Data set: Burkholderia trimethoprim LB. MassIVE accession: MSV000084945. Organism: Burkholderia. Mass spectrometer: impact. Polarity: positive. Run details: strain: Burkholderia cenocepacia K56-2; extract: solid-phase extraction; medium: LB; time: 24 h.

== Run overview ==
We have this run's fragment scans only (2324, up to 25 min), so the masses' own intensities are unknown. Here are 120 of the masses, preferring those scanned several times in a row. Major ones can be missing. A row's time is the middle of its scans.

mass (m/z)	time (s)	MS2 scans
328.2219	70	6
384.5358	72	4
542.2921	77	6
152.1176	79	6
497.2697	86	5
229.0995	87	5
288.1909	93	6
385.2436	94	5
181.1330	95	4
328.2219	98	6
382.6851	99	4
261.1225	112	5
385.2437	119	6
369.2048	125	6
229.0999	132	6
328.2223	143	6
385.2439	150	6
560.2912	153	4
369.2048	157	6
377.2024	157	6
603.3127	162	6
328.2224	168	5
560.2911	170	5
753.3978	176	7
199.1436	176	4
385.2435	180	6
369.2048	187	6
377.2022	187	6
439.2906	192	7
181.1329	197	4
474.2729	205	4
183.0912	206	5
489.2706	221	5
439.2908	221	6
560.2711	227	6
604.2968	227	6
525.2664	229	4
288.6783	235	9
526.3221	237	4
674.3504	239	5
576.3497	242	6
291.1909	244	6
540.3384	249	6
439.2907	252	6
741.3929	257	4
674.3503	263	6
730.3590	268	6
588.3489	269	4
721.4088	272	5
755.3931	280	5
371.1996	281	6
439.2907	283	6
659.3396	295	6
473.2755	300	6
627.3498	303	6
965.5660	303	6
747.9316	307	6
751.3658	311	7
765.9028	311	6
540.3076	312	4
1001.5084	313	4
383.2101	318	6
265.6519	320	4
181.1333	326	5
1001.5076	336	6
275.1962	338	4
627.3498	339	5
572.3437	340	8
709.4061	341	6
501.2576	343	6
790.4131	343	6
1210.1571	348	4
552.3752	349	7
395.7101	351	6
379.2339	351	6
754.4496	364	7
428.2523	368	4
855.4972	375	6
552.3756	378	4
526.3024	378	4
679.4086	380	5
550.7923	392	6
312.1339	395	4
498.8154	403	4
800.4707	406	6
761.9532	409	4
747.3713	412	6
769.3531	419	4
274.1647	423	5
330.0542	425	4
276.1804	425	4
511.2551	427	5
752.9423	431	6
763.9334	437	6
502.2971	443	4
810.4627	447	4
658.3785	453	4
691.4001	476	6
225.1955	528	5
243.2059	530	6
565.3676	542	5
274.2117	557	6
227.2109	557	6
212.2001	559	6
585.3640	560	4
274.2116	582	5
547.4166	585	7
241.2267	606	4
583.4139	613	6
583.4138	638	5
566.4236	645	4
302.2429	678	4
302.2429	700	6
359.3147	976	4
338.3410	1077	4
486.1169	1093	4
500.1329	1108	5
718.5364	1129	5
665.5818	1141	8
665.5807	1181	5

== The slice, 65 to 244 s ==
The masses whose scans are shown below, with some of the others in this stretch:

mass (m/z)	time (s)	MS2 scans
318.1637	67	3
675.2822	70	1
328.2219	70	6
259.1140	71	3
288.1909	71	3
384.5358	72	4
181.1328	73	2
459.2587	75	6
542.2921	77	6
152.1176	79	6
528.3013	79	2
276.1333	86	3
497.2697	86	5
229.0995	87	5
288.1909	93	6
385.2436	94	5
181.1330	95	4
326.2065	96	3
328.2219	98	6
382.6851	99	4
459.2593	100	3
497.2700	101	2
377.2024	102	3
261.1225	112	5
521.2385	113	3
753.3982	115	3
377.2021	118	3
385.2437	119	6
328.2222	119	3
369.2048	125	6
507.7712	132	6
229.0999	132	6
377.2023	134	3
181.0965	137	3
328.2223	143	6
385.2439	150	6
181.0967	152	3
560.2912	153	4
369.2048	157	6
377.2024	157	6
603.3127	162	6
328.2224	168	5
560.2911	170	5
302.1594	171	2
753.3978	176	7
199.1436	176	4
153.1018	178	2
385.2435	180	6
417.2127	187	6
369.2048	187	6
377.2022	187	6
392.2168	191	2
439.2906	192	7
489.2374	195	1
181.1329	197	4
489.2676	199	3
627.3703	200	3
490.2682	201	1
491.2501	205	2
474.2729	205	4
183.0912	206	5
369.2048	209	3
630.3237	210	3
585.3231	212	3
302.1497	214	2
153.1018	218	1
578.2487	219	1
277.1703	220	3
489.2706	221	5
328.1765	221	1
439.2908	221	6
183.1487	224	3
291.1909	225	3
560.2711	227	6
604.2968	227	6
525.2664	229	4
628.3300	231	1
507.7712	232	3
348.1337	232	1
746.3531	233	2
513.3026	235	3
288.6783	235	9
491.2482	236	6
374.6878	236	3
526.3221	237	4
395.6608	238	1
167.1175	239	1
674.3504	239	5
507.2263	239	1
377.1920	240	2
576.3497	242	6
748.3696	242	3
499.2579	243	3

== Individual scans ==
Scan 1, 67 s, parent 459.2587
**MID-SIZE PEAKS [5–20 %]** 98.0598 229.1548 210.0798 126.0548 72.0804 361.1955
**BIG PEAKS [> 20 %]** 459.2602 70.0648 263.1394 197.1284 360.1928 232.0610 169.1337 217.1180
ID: Ion C24H35N4O5+, likely [M+H]+ of C24H34N4O5; structure open. Likely class: Polypeptides.
Annotated peaks: 459.2602: C24H35N4O5+ (precursor); 263.1394: C14H19N2O3+; 232.0610: C12H10NO4+; 229.1548: C11H21N2O3+; 217.1180: C9H17N2O4+; 197.1284: C10H17N2O2+; 169.1337: C9H17N2O+; 126.0548: C6H8NO2+; 98.0598: C5H8NO+; 72.0804: C4H10N+; 70.0648: C4H8N+
Candidates for C24H34N4O5 [M+H]+, with the chance of each: CC(C)C(N)C(=O)N1CCCC1C(=O)NC(Cc1ccc(O)cc1)C(=O)N1CCCC1C=O (in silico) (0.12); not listed (0.88)

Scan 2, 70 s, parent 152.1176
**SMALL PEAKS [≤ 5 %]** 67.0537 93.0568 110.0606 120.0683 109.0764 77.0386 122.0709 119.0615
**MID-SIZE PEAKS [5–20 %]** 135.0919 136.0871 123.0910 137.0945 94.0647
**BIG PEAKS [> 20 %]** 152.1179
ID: Ion C8H14N3+, likely [M+H]+ of C8H13N3; structure open.
Annotated peaks: 152.1179: C8H14N3+ (precursor); 137.0945: C7H11N3+•; 136.0871: C7H10N3+ (CH4 lost); 135.0919: C8H11N2+ (NH3 lost); 123.0910: C7H11N2+ (CH3N lost); 122.0709: C6H8N3+ (C2H6 lost); 120.0683: C7H8N2+•; 109.0764: C6H9N2+ (C2H5N lost); 94.0647: C6H8N+ (C2H6N2 lost); 93.0568: C6H7N+•; 77.0386: C6H5+ (C2H9N3 lost); 67.0537: C5H7+ (C3H7N3 lost)

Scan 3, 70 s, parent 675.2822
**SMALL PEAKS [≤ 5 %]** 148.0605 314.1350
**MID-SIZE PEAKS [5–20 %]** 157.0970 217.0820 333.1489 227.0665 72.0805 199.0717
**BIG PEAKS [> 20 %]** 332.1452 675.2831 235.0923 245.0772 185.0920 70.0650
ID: Composition C27H43N6O14+; not identified further. Likely class: Polypeptides.
Annotated peaks: 675.2831: C27H43N6O14+ (precursor); 332.1452: C13H22N3O7+; 314.1350: C13H20N3O6+; 235.0923: C8H15N2O6+; 185.0920: C8H13N2O3+; 157.0970: C7H13N2O2+; 148.0605: C5H10NO4+; 72.0805: C4H10N+; 70.0650: C4H8N+

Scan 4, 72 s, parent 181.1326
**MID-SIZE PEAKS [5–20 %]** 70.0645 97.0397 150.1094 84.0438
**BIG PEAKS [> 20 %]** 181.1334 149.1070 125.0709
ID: Ion C10H17N2O+, likely [M+H]+ of C10H16N2O; structure open.
Annotated peaks: 181.1334: C10H17N2O+ (precursor); 149.1070: C9H13N2+ (CH4O lost); 125.0709: C6H9N2O+ (C4H8 lost); 97.0397: C4H5N2O+ (C6H12 lost); 84.0438: C4H6NO+ (C6H11N lost); 70.0645: C4H8N+
Candidates for C10H16N2O [M+H]+, with the chance of each: 1-oxido-2,5-di(propan-2-yl)pyrazin-1-ium, CC(C)c1c[n+]([O-])c(C(C)C)cn1 (0.24); not listed (0.76)

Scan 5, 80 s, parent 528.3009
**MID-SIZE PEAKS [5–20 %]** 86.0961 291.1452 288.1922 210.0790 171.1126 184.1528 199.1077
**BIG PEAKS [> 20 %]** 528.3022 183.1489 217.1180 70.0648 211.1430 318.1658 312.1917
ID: Ion C24H42N5O8+, likely [M+H]+ of C24H41N5O8; structure open. Likely class: Polypeptides.
Annotated peaks: 528.3022: C24H42N5O8+ (precursor); 318.1658: C13H24N3O6+; 312.1917: C15H26N3O4+; 291.1452: C14H19N4O3+; 288.1922: C13H26N3O4+; 217.1180: C9H17N2O4+; 211.1430: C11H19N2O2+; 210.0790: C13H10N2O+•; 199.1077: C9H15N2O3+; 183.1489: C10H19N2O+; 171.1126: C8H15N2O2+; 86.0961: C5H12N+; 70.0648: C4H8N+
Candidates for C24H41N5O8 [M+H]+, with the chance of each: CCC(C)C(NC(=O)C1CCCN1)C(=O)NC(C(=O)N1CCCC1C(=O)NC(C(=O)O)C(C)O)C(C)O (in silico) (0.07); CC(C)CC(NC(=O)C1CCCN1)C(=O)NC(C(=O)N1CCCC1C(=O)NC(C(=O)O)C(C)O)C(C)O (in silico) (0.03); not listed (0.90)

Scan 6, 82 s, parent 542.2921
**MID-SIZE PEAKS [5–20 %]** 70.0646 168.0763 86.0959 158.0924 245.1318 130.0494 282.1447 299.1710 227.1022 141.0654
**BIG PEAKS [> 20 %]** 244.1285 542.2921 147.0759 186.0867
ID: Ion C23H40N7O8+, likely [M+H]+ of C23H39N7O8; structure open. Likely class: Polypeptides.
Annotated peaks: 542.2921: C23H40N7O8+ (precursor); 299.1710: C13H23N4O4+; 244.1285: C10H18N3O4+; 227.1022: C10H15N2O4+; 186.0867: C7H12N3O3+; 168.0763: C7H10N3O2+; 158.0924: C6H12N3O2+; 147.0759: C5H11N2O3+; 141.0654: C6H9N2O2+; 130.0494: C5H8NO3+; 86.0959: C5H12N+; 70.0646: C4H8N+
Candidates for C23H39N7O8 [M+H]+, with the chance of each: CC(C)CC(NC(=O)CNC(=O)C(N)CCC(N)=O)C(=O)N1CCCC1C(=O)NC(CCC(N)=O)C(=O)O (in silico) (0.10); CCC(C)C(NC(=O)CNC(=O)C(N)CCC(N)=O)C(=O)N1CCCC1C(=O)NC(CCC(N)=O)C(=O)O (in silico) (0.03); not listed (0.87)

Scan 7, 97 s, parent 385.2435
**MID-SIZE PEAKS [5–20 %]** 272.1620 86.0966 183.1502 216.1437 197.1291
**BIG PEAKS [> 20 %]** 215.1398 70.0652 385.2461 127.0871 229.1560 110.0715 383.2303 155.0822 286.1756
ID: Ion C18H33N4O5+, likely [M+H]+ of C18H32N4O5; structure open. Likely class: Polypeptides.
Annotated peaks: 385.2461: C18H33N4O5+ (precursor); 286.1756: C13H24N3O4+ (C5H9NO lost); 197.1291: C10H17N2O2+; 155.0822: C7H11N2O2+; 127.0871: C6H11N2O+; 110.0715: C5H8N3+; 86.0966: C5H12N+; 70.0652: C4H8N+

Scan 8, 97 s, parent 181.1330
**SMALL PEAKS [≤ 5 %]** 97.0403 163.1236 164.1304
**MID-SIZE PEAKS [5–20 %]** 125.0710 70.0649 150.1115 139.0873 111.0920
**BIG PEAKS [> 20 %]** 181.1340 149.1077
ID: Ion C10H17N2O+, likely [M+H]+ of C10H16N2O; structure open.
Annotated peaks: 181.1340: C10H17N2O+ (precursor); 163.1236: C10H15N2+ (H2O lost); 149.1077: C9H13N2+ (CH4O lost); 139.0873: C7H11N2O+ (C3H6 lost); 125.0710: C6H9N2O+ (C4H8 lost); 111.0920: C6H11N2+ (C4H6O lost); 97.0403: C4H5N2O+ (C6H12 lost); 70.0649: C4H8N+
Candidates for C10H16N2O [M+H]+, with the chance of each: 1-oxido-2,5-di(propan-2-yl)pyrazin-1-ium, CC(C)c1c[n+]([O-])c(C(C)C)cn1 (0.24); not listed (0.76)

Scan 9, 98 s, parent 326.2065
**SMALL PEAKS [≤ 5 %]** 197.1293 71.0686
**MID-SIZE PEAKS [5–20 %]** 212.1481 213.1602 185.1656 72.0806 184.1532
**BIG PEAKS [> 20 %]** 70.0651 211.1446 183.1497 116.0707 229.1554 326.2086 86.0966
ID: Ion C16H28N3O4+, likely [M+H]+ of C16H27N3O4; structure open. Likely class: Carboxylic acids and derivatives.
Annotated peaks: 326.2086: C16H28N3O4+ (precursor); 213.1602: C11H21N2O2+; 211.1446: C11H19N2O2+; 183.1497: C10H19N2O+; 116.0707: C5H10NO2+; 86.0966: C5H12N+; 72.0806: C4H10N+; 70.0651: C4H8N+
Candidates for C16H27N3O4 [M+H]+, with the chance of each: Pro-Leu-Pro, CC(C)CC(NC(=O)C1CCCN1)C(=O)N1CCCC1C(=O)O (0.21); Pro-Ile-Pro, CCC(C)C(NC(=O)C1CCCN1)C(=O)N1CCCC1C(=O)O (0.18); not listed (0.61)

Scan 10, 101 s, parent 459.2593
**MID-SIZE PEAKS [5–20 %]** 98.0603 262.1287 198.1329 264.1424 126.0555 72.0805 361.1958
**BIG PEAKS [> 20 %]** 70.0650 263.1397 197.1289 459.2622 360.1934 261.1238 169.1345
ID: Fragments with one fitting formula: 98.0603 C5H8NO+, 72.0805 C4H10N+, 70.0650 C4H8N+. Commonly read as 70.0650 (proline immonium), though other structures fit. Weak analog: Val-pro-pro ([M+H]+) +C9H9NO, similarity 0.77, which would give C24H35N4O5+.

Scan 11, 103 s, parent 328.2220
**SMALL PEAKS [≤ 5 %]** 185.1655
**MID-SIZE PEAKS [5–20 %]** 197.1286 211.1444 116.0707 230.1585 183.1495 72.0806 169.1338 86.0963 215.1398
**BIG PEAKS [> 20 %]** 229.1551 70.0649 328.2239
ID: Composition C16H30N3O4+; not identified further. Likely class: Carboxylic acids and derivatives. Possibly formed in the source.
Annotated peaks: 328.2239: C16H30N3O4+ (precursor); 229.1551: C11H21N2O3+ (C5H9NO lost); 211.1444: C11H19N2O2+; 197.1286: C10H17N2O2+; 185.1655: C10H21N2O+; 183.1495: C10H19N2O+; 169.1338: C9H17N2O+; 116.0707: C5H10NO2+; 86.0963: C5H12N+; 72.0806: C4H10N+; 70.0649: C4H8N+

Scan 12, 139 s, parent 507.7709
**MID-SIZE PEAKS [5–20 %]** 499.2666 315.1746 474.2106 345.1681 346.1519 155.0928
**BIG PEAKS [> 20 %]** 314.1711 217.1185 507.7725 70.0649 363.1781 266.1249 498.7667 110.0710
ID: Fragments with one fitting formula: 110.0710 C5H8N3+, 70.0649 C4H8N+. Commonly read as 110.0710 (histidine immonium), 70.0649 (proline immonium), though other structures fit.

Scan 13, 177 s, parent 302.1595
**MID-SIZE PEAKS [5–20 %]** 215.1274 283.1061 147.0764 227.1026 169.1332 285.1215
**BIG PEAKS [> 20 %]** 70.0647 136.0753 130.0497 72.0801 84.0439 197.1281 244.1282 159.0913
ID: Fragments with one fitting formula: 169.1332 C9H17N2O+, 159.0913 C10H11N2+, 136.0753 C8H10NO+, 130.0497 C5H8NO3+, 84.0439 C4H6NO+, 72.0801 C4H10N+, 70.0647 C4H8N+. Commonly read as 159.0913 (tryptophan immonium), 136.0753 (tyrosine immonium), 84.0439 (glutamate or glutamine fragment), though other structures fit.

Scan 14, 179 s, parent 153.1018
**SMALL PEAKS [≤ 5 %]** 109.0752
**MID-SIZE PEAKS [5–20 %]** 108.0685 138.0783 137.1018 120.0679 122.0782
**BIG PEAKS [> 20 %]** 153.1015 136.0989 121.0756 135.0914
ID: Ion C8H13N2O+, likely [M+H]+ of C8H12N2O; structure open.
Annotated peaks: 153.1015: C8H13N2O+ (precursor); 138.0783: C7H10N2O+•; 136.0989: C8H12N2+•; 135.0914: C8H11N2+ (H2O lost); 121.0756: C7H9N2+ (CH4O lost); 120.0679: C7H8N2+•; 109.0752: C6H9N2+ (C2H4O lost); 108.0685: C6H8N2+•
Candidates for C8H12N2O [M+H]+, with the chance of each: 5-methyl-1-oxido-2-propan-2-ylpyrazin-1-ium, Cc1c[n+]([O-])c(C(C)C)cn1 (0.07); 2-methyl-1-oxido-5-propan-2-ylpyrazin-1-ium, Cc1cnc(C(C)C)c[n+]1[O-] (0.04); not listed (0.89)

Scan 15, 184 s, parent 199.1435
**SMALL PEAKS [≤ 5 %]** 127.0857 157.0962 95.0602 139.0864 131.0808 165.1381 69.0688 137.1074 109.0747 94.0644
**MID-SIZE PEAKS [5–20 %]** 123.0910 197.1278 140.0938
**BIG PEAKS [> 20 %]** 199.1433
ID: Ion formula probably C10H19N2O2+.
Annotated peaks: 199.1433: C10H19N2O2+ (precursor); 157.0962: C7H13N2O2+ (C3H6 lost); 139.0864: C7H11N2O+ (C3H8O lost); 137.1074: C8H13N2+ (C2H6O2 lost); 131.0808: C5H11N2O2+ (C5H8 lost); 127.0857: C6H11N2O+ (C4H8O lost); 123.0910: C7H11N2+ (C3H8O2 lost); 95.0602: C5H7N2+; 94.0644: C6H8N+; 69.0688: C5H9+

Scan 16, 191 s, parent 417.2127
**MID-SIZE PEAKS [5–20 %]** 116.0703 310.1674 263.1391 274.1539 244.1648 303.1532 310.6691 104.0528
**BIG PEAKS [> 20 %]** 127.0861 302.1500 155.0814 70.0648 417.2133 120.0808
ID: Ion C21H29N4O5+, likely [M+H]+ of C21H28N4O5; structure open. Likely class: Polypeptides.
Annotated peaks: 417.2133: C21H29N4O5+ (precursor); 310.1674: C19H22N2O2+•; 302.1500: C16H20N3O3+; 274.1539: C15H20N3O2+; 263.1391: C14H19N2O3+; 244.1648: C11H22N3O3+; 155.0814: C7H11N2O2+; 127.0861: C6H11N2O+; 120.0808: C8H10N+; 116.0703: C5H10NO2+; 70.0648: C4H8N+
Candidates for C21H28N4O5 [M+H]+, with the chance of each: NCC(=O)N1CCCC1C(=O)NC(Cc1ccccc1)C(=O)N1CCCC1C(=O)O (in silico) (0.17); not listed (0.83)

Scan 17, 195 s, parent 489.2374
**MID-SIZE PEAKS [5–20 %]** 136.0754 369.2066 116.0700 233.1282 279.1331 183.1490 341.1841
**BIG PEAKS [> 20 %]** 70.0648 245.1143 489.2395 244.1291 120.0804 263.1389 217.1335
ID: Fragments with one fitting formula: 136.0754 C8H10NO+, 120.0804 C8H10N+, 116.0700 C5H10NO2+, 70.0648 C4H8N+. Commonly read as 136.0754 (tyrosine immonium), 120.0804 (phenylalanine immonium), 70.0648 (proline immonium), though other structures fit.

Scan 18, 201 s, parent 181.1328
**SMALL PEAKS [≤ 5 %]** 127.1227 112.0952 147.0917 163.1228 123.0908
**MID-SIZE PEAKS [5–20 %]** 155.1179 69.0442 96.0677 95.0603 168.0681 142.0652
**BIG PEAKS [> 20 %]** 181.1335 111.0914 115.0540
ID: Ion C10H17N2O+, likely [M+H]+ of C10H16N2O; structure open.
Annotated peaks: 181.1335: C10H17N2O+ (precursor); 163.1228: C10H15N2+ (H2O lost); 155.1179: C8H15N2O+ (C2H2 lost); 147.0917: C9H11N2+; 127.1227: C7H15N2+ (C3H2O lost); 123.0908: C7H11N2+ (C3H6O lost); 111.0914: C6H11N2+ (C4H6O lost); 95.0603: C5H7N2+ (C5H10O lost); 69.0442: C3H5N2+
Candidates for C10H16N2O [M+H]+, with the chance of each: 2-(2-propan-2-ylimidazol-1-yl)cyclobutan-1-ol, CC(C)c1nccn1C1CCC1O (0.12); not listed (0.88)

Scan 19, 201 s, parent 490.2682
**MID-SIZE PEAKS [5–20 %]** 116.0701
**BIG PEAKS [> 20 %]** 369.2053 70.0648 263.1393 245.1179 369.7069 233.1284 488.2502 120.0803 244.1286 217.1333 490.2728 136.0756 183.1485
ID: Fragments with one fitting formula: 136.0756 C8H10NO+, 120.0803 C8H10N+, 116.0701 C5H10NO2+, 70.0648 C4H8N+. Commonly read as 136.0756 (tyrosine immonium), 120.0803 (phenylalanine immonium), 70.0648 (proline immonium), though other structures fit. Tentative formulas, best first: C29H36N3O4+ 0.22.

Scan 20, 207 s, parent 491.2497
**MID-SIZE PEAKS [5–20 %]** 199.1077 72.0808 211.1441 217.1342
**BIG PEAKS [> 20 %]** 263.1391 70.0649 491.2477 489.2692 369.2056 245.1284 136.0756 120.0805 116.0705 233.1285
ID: Ion C24H35N4O7+, likely [M+H]+ of C24H34N4O7; structure open.
Annotated peaks: 491.2477: C24H35N4O7+ (precursor); 263.1391: C14H19N2O3+; 245.1284: C14H17N2O2+; 233.1285: C13H17N2O2+; 211.1441: C11H19N2O2+; 199.1077: C9H15N2O3+; 136.0756: C8H10NO+; 120.0805: C8H10N+; 116.0705: C5H10NO2+; 72.0808: C4H10N+; 70.0649: C4H8N+

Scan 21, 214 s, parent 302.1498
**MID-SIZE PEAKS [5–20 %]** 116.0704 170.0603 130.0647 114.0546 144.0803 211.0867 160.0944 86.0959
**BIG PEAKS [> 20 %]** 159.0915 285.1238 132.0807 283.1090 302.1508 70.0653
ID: Composition C16H20N3O3+; not identified further. Likely class: Carboxylic acids and derivatives.
Annotated peaks: 302.1508: C16H20N3O3+ (precursor); 285.1238: C16H17N2O3+ (NH3 lost); 211.0867: C13H11N2O+ (C3H9NO2 lost); 170.0603: C11H8NO+; 159.0915: C10H11N2+; 144.0803: C10H10N+; 132.0807: C9H10N+; 130.0647: C9H8N+; 116.0704: C5H10NO2+; 114.0546: C5H8NO2+; 86.0959: C5H12N+; 70.0653: C4H8N+

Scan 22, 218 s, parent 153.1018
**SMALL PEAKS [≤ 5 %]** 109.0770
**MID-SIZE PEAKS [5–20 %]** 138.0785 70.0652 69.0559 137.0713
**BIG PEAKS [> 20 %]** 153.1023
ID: Ion C8H13N2O+, likely [M+H]+ of C8H12N2O; structure open. Likely class: Diazines.
Annotated peaks: 153.1023: C8H13N2O+ (precursor); 138.0785: C7H10N2O+•; 137.0713: C7H9N2O+ (CH4 lost); 70.0652: C4H8N+ (C4H5NO lost)

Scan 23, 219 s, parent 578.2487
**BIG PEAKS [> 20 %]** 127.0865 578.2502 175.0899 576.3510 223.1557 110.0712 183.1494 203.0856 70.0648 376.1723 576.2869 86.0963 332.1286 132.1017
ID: Ion C23H40N5O10S+, likely [M+H]+ of C23H39N5O10S; structure open.
Annotated peaks: 578.2502: C23H40N5O10S+ (precursor); 332.1286: C9H22N3O10+; 223.1557: C11H19N4O+; 203.0856: C16H11+; 183.1494: C10H19N2O+; 175.0899: C7H15N2OS+; 132.1017: C6H14NO2+; 127.0865: C6H11N2O+; 110.0712: C5H8N3+; 86.0963: C5H12N+; 70.0648: C4H8N+

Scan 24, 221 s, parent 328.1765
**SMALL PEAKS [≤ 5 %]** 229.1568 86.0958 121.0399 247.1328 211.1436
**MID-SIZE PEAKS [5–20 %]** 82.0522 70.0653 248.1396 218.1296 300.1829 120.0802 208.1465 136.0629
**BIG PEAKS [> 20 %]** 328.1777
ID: Neutral losses: CO to 300.1829. Fragments with one fitting formula: 120.0802 C8H10N+, 86.0958 C5H12N+, 70.0653 C4H8N+. Commonly read as 120.0802 (phenylalanine immonium), 86.0958 (leucine or isoleucine immonium), 70.0653 (proline immonium), though other structures fit.

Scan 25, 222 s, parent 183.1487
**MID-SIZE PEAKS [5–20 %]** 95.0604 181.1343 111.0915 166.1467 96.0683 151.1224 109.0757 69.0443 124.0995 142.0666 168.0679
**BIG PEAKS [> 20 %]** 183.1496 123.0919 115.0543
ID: Composition C10H19N2O+; not identified further. Possibly formed in the source.
Annotated peaks: 183.1496: C10H19N2O+ (precursor); 151.1224: C9H15N2+ (CH4O lost); 123.0919: C7H11N2+ (C3H8O lost); 111.0915: C6H11N2+ (C4H8O lost); 109.0757: C6H9N2+ (C4H10O lost); 95.0604: C5H7N2+ (C5H12O lost); 69.0443: C3H5N2+

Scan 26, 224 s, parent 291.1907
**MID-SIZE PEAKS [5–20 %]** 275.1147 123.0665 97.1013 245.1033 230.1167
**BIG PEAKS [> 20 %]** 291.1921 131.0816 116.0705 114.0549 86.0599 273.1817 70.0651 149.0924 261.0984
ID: Ion C13H27N2O5+, likely [M+H]+ of C13H26N2O5; structure open.
Annotated peaks: 291.1921: C13H27N2O5+ (precursor); 149.0924: C5H13N2O3+; 131.0816: C5H11N2O2+; 116.0705: C5H10NO2+; 114.0549: C5H8NO2+; 97.1013: C7H13+; 86.0599: C4H8NO+; 70.0651: C4H8N+

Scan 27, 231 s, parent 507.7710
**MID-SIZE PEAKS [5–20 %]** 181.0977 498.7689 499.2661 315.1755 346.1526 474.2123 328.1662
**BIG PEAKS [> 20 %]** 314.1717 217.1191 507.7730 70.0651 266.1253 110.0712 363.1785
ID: Fragments with one fitting formula: 110.0712 C5H8N3+, 70.0651 C4H8N+. Commonly read as 110.0712 (histidine immonium), 70.0651 (proline immonium), though other structures fit.

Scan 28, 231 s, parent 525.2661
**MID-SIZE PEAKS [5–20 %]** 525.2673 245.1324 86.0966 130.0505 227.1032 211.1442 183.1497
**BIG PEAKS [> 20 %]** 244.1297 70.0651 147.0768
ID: Ion C23H37N6O8+, likely [M+H]+ of C23H36N6O8; structure open.
Annotated peaks: 525.2673: C23H37N6O8+ (precursor); 244.1297: C10H18N3O4+; 211.1442: C11H19N2O2+; 183.1497: C10H19N2O+; 147.0768: C5H11N2O3+; 130.0505: C5H8NO3+; 86.0966: C5H12N+; 70.0651: C4H8N+
Candidates for C23H36N6O8 [M+H]+, with the chance of each: CC(C)CC(NC(=O)CNC(=O)C1CCC(=O)N1)C(=O)N1CCCC1C(=O)NC(CCC(N)=O)C(=O)O (in silico) (0.09); CCC(C)C(NC(=O)CNC(=O)C1CCC(=O)N1)C(=O)N1CCCC1C(=O)NC(CCC(N)=O)C(=O)O (in silico) (0.04); not listed (0.87)

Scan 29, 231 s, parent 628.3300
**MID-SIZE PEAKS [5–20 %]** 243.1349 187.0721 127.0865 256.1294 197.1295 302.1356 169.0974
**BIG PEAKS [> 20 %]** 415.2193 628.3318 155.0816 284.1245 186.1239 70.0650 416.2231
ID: Ion C27H46N7O10+, likely [M+H]+ of C27H45N7O10; structure open.
Annotated peaks: 628.3318: C27H46N7O10+ (precursor); 302.1356: C13H16N7O2+; 243.1349: C12H15N6+; 187.0721: C8H7N6+; 186.1239: C8H16N3O2+; 169.0974: C8H13N2O2+; 155.0816: C7H11N2O2+; 127.0865: C6H11N2O+; 70.0650: C4H8N+
Candidates for C27H45N7O10 [M+H]+, with the chance of each: CCC(C)C(NC(=O)C(CCC(=O)O)NC(=O)CNC(=O)C1CCCN1C(=O)C(NC(=O)C(N)CC(N)=O)C(C)C)C(=O)O (in silico) (0.08); CC(C)CC(NC(=O)C(CCC(=O)O)NC(=O)CNC(=O)C1CCCN1C(=O)C(NC(=O)C(N)CC(N)=O)C(C)C)C(=O)O (in silico) (0.03); not listed (0.89)

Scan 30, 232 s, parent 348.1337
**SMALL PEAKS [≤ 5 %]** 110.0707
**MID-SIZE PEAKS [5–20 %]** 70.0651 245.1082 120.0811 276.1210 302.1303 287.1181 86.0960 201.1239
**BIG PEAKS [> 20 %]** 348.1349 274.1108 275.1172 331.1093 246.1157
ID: Ion C20H18N3O3+, likely [M+H]+ of C20H17N3O3; structure open. Likely class: Carboxylic acids and derivatives.
Annotated peaks: 348.1349: C20H18N3O3+ (precursor); 287.1181: C19H15N2O+ (CH3NO2 lost); 275.1172: C18H15N2O+ (C2H3NO2 lost); 274.1108: C18H14N2O+•; 246.1157: C17H14N2+•; 120.0811: C8H10N+; 110.0707: C5H8N3+; 70.0651: C4H8N+

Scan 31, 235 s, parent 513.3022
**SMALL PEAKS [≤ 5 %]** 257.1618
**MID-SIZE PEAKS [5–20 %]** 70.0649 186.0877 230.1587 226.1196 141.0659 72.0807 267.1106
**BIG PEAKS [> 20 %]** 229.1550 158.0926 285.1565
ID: Ion C23H41N6O7+, likely [M+H]+ of C23H40N6O7; structure open.
Annotated peaks: 229.1550: C11H21N2O3+; 186.0877: C7H12N3O3+; 158.0926: C6H12N3O2+; 141.0659: C6H9N2O2+; 72.0807: C4H10N+; 70.0649: C4H8N+
Candidates for C23H40N6O7 [M+H]+, with the chance of each: CCC(C)C(NC(=O)C1CCCN1C(=O)C(NC(=O)C(C)NC(=O)C(N)CC(N)=O)C(C)C)C(=O)O (in silico) (0.10); CC(C)CC(NC(=O)C1CCCN1C(=O)C(NC(=O)C(C)NC(=O)C(N)CC(N)=O)C(C)C)C(=O)O (in silico) (0.04); not listed (0.86)

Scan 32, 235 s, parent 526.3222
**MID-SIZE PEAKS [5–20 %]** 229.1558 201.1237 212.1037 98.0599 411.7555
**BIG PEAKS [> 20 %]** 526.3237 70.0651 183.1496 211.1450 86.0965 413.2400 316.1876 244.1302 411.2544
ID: Ion C25H44N5O7+, likely [M+H]+ of C25H43N5O7; structure open. Likely class: Polypeptides.
Annotated peaks: 526.3237: C25H44N5O7+ (precursor); 212.1037: C11H16O4+•; 201.1237: C9H17N2O3+; 183.1496: C10H19N2O+; 98.0599: C5H8NO+; 86.0965: C5H12N+; 70.0651: C4H8N+

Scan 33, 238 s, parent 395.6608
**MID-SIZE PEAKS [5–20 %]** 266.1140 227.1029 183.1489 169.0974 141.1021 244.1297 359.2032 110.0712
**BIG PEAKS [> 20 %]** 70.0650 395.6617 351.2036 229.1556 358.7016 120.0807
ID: Fragments with one fitting formula: 141.1021 C7H13N2O+, 120.0807 C8H10N+, 110.0712 C5H8N3+, 70.0650 C4H8N+. Commonly read as 120.0807 (phenylalanine immonium), 70.0650 (proline immonium), though other structures fit.

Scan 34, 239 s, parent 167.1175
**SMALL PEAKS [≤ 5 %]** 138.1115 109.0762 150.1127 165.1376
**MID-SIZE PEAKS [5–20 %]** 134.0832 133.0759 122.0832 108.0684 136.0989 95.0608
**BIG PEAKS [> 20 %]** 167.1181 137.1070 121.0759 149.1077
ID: Ion C9H15N2O+, likely [M+H]+ of C9H14N2O; structure open.
Annotated peaks: 167.1181: C9H15N2O+ (precursor); 149.1077: C9H13N2+ (H2O lost); 137.1070: C8H13N2+ (CH2O lost); 136.0989: C8H12N2+•; 134.0832: C8H10N2+•; 133.0759: C8H9N2+; 122.0832: C7H10N2+•; 121.0759: C7H9N2+ (C2H6O lost); 109.0762: C6H9N2+ (C3H6O lost); 108.0684: C6H8N2+•; 95.0608: C5H7N2+ (C4H8O lost)

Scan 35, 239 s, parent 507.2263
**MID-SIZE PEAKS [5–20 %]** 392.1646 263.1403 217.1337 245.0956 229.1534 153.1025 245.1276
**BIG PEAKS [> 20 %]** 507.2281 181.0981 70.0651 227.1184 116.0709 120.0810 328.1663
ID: Ion C24H35N4O6S+, likely [M+H]+ of C24H34N4O6S; structure open. Likely class: Polypeptides.
Annotated peaks: 507.2281: C24H35N4O6S+ (precursor); 263.1403: C17H17N3+•; 245.1276: C14H17N2O2+; 229.1534: C11H21N2O3+; 227.1184: C14H15N2O+; 217.1337: C13H17N2O+; 153.1025: C8H13N2O+; 120.0810: C8H10N+; 116.0709: C5H10NO2+; 70.0651: C4H8N+
Candidates for C24H34N4O6S [M+H]+, with the chance of each: CS(=O)CCC(N)C(=O)N1CCCC1C(=O)NC(Cc1ccccc1)C(=O)N1CCCC1C(=O)O (in silico) (0.11); not listed (0.89)

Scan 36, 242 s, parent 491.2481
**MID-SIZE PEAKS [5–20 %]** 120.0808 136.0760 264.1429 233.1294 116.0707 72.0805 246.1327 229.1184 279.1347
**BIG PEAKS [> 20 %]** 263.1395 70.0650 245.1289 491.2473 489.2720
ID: Ion C24H35N4O7+, likely [M+H]+ of C24H34N4O7; structure open.
Annotated peaks: 491.2473: C24H35N4O7+ (precursor); 263.1395: C14H19N2O3+; 245.1289: C14H17N2O2+; 229.1184: C10H17N2O4+; 136.0760: C8H10NO+; 120.0808: C8H10N+; 116.0707: C5H10NO2+; 72.0805: C4H10N+; 70.0650: C4H8N+

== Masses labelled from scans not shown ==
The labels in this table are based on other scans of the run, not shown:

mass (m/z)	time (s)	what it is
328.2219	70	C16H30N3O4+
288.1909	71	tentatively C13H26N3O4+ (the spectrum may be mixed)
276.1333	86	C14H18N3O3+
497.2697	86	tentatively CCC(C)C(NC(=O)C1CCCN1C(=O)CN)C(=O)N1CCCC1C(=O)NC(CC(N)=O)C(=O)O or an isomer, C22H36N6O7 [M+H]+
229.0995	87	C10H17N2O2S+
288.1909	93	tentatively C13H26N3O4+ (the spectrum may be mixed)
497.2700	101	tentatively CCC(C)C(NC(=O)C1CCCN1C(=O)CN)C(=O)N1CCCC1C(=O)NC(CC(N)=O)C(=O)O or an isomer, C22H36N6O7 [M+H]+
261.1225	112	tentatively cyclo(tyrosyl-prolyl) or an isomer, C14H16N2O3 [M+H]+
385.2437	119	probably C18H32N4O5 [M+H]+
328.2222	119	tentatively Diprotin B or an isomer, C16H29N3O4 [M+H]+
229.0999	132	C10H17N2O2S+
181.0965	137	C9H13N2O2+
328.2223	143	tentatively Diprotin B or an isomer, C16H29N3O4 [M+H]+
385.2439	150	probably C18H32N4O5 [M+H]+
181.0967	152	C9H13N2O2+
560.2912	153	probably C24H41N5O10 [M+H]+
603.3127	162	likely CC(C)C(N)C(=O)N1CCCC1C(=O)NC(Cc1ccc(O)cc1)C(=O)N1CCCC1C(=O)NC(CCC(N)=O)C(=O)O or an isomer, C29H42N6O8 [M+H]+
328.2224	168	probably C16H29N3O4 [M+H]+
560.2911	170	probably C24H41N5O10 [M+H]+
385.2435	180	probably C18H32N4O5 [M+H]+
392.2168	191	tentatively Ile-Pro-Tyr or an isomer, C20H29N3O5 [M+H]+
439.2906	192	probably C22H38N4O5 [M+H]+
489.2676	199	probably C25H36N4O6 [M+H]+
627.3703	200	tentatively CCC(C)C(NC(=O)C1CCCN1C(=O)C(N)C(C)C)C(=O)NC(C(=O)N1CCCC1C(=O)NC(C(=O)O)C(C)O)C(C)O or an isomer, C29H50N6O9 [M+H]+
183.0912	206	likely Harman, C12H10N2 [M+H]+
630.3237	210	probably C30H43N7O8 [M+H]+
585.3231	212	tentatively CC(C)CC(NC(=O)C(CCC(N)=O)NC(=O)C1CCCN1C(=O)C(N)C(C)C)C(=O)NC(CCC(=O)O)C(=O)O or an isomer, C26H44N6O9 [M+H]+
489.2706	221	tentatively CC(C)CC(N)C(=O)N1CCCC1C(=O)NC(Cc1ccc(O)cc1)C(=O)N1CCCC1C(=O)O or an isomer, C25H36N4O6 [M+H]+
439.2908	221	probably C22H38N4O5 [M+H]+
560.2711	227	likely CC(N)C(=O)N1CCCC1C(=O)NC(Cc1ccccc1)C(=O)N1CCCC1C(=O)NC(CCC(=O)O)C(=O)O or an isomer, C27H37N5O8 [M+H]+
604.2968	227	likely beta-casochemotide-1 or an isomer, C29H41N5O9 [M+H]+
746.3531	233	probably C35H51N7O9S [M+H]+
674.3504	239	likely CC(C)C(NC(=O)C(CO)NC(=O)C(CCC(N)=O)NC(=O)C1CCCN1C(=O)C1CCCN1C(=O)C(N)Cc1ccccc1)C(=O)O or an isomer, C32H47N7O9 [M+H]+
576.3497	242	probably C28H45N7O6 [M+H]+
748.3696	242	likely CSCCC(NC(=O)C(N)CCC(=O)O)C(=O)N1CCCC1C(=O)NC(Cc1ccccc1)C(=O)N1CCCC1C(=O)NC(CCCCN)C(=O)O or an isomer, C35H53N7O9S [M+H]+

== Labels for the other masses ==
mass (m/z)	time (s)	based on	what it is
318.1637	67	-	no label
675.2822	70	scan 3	C27H43N6O14+
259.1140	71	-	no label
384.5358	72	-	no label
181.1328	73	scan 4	probably C10H16N2O [M+H]+
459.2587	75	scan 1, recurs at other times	probably C24H34N4O5 [M+H]+ (perhaps background, or a peak's tail)
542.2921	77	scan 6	probably C23H39N7O8 [M+H]+
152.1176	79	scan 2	probably C8H13N3 [M+H]+
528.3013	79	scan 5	probably C24H41N5O8 [M+H]+
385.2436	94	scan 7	probably C18H32N4O5 [M+H]+
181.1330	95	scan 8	probably C10H16N2O [M+H]+
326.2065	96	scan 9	probably C16H27N3O4 [M+H]+
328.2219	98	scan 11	C16H30N3O4+
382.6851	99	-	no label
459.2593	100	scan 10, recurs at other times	no label (perhaps background, or a peak's tail)
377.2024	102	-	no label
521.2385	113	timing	probably [2M+H]+ of the molecule that gives 261.1225 (tentatively cyclo(tyrosyl-prolyl) or an isomer)
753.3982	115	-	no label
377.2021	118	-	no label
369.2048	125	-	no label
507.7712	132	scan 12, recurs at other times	no label (perhaps background, or a peak's tail)
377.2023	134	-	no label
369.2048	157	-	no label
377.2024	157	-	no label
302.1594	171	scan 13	no label
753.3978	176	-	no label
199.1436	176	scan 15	tentatively C10H19N2O2+
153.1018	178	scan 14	probably C8H12N2O [M+H]+
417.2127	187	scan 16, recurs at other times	probably C21H28N4O5 [M+H]+ (perhaps background, or a peak's tail)
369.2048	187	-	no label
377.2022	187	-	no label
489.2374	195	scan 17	no label
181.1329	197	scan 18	probably C10H16N2O [M+H]+
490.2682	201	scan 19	no label
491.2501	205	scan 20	probably C24H34N4O7 [M+H]+
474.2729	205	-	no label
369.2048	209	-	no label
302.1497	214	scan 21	C16H20N3O3+
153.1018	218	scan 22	probably C8H12N2O [M+H]+
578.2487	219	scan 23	probably C23H39N5O10S [M+H]+
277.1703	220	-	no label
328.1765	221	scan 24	no label
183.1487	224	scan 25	C10H19N2O+
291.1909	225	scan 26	probably C13H26N2O5 [M+H]+
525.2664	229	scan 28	probably C23H36N6O8 [M+H]+
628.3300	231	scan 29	probably C27H45N7O10 [M+H]+
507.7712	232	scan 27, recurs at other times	no label (perhaps background, or a peak's tail)
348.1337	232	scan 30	probably C20H17N3O3 [M+H]+
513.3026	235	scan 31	probably C23H40N6O7 [M+H]+
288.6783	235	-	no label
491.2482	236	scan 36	probably C24H34N4O7 [M+H]+
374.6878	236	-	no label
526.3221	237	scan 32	probably C25H43N5O7 [M+H]+
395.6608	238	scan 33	no label
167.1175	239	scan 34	probably C9H14N2O [M+H]+
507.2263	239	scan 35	probably C24H34N4O6S [M+H]+
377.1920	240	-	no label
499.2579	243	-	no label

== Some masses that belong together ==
- At 112 s, 2 masses probably come from one molecule, tentatively cyclo(tyrosyl-prolyl) or an isomer (C14H16N2O3): 261.1225 [M+H]+ and 521.2385 [2M+H]+.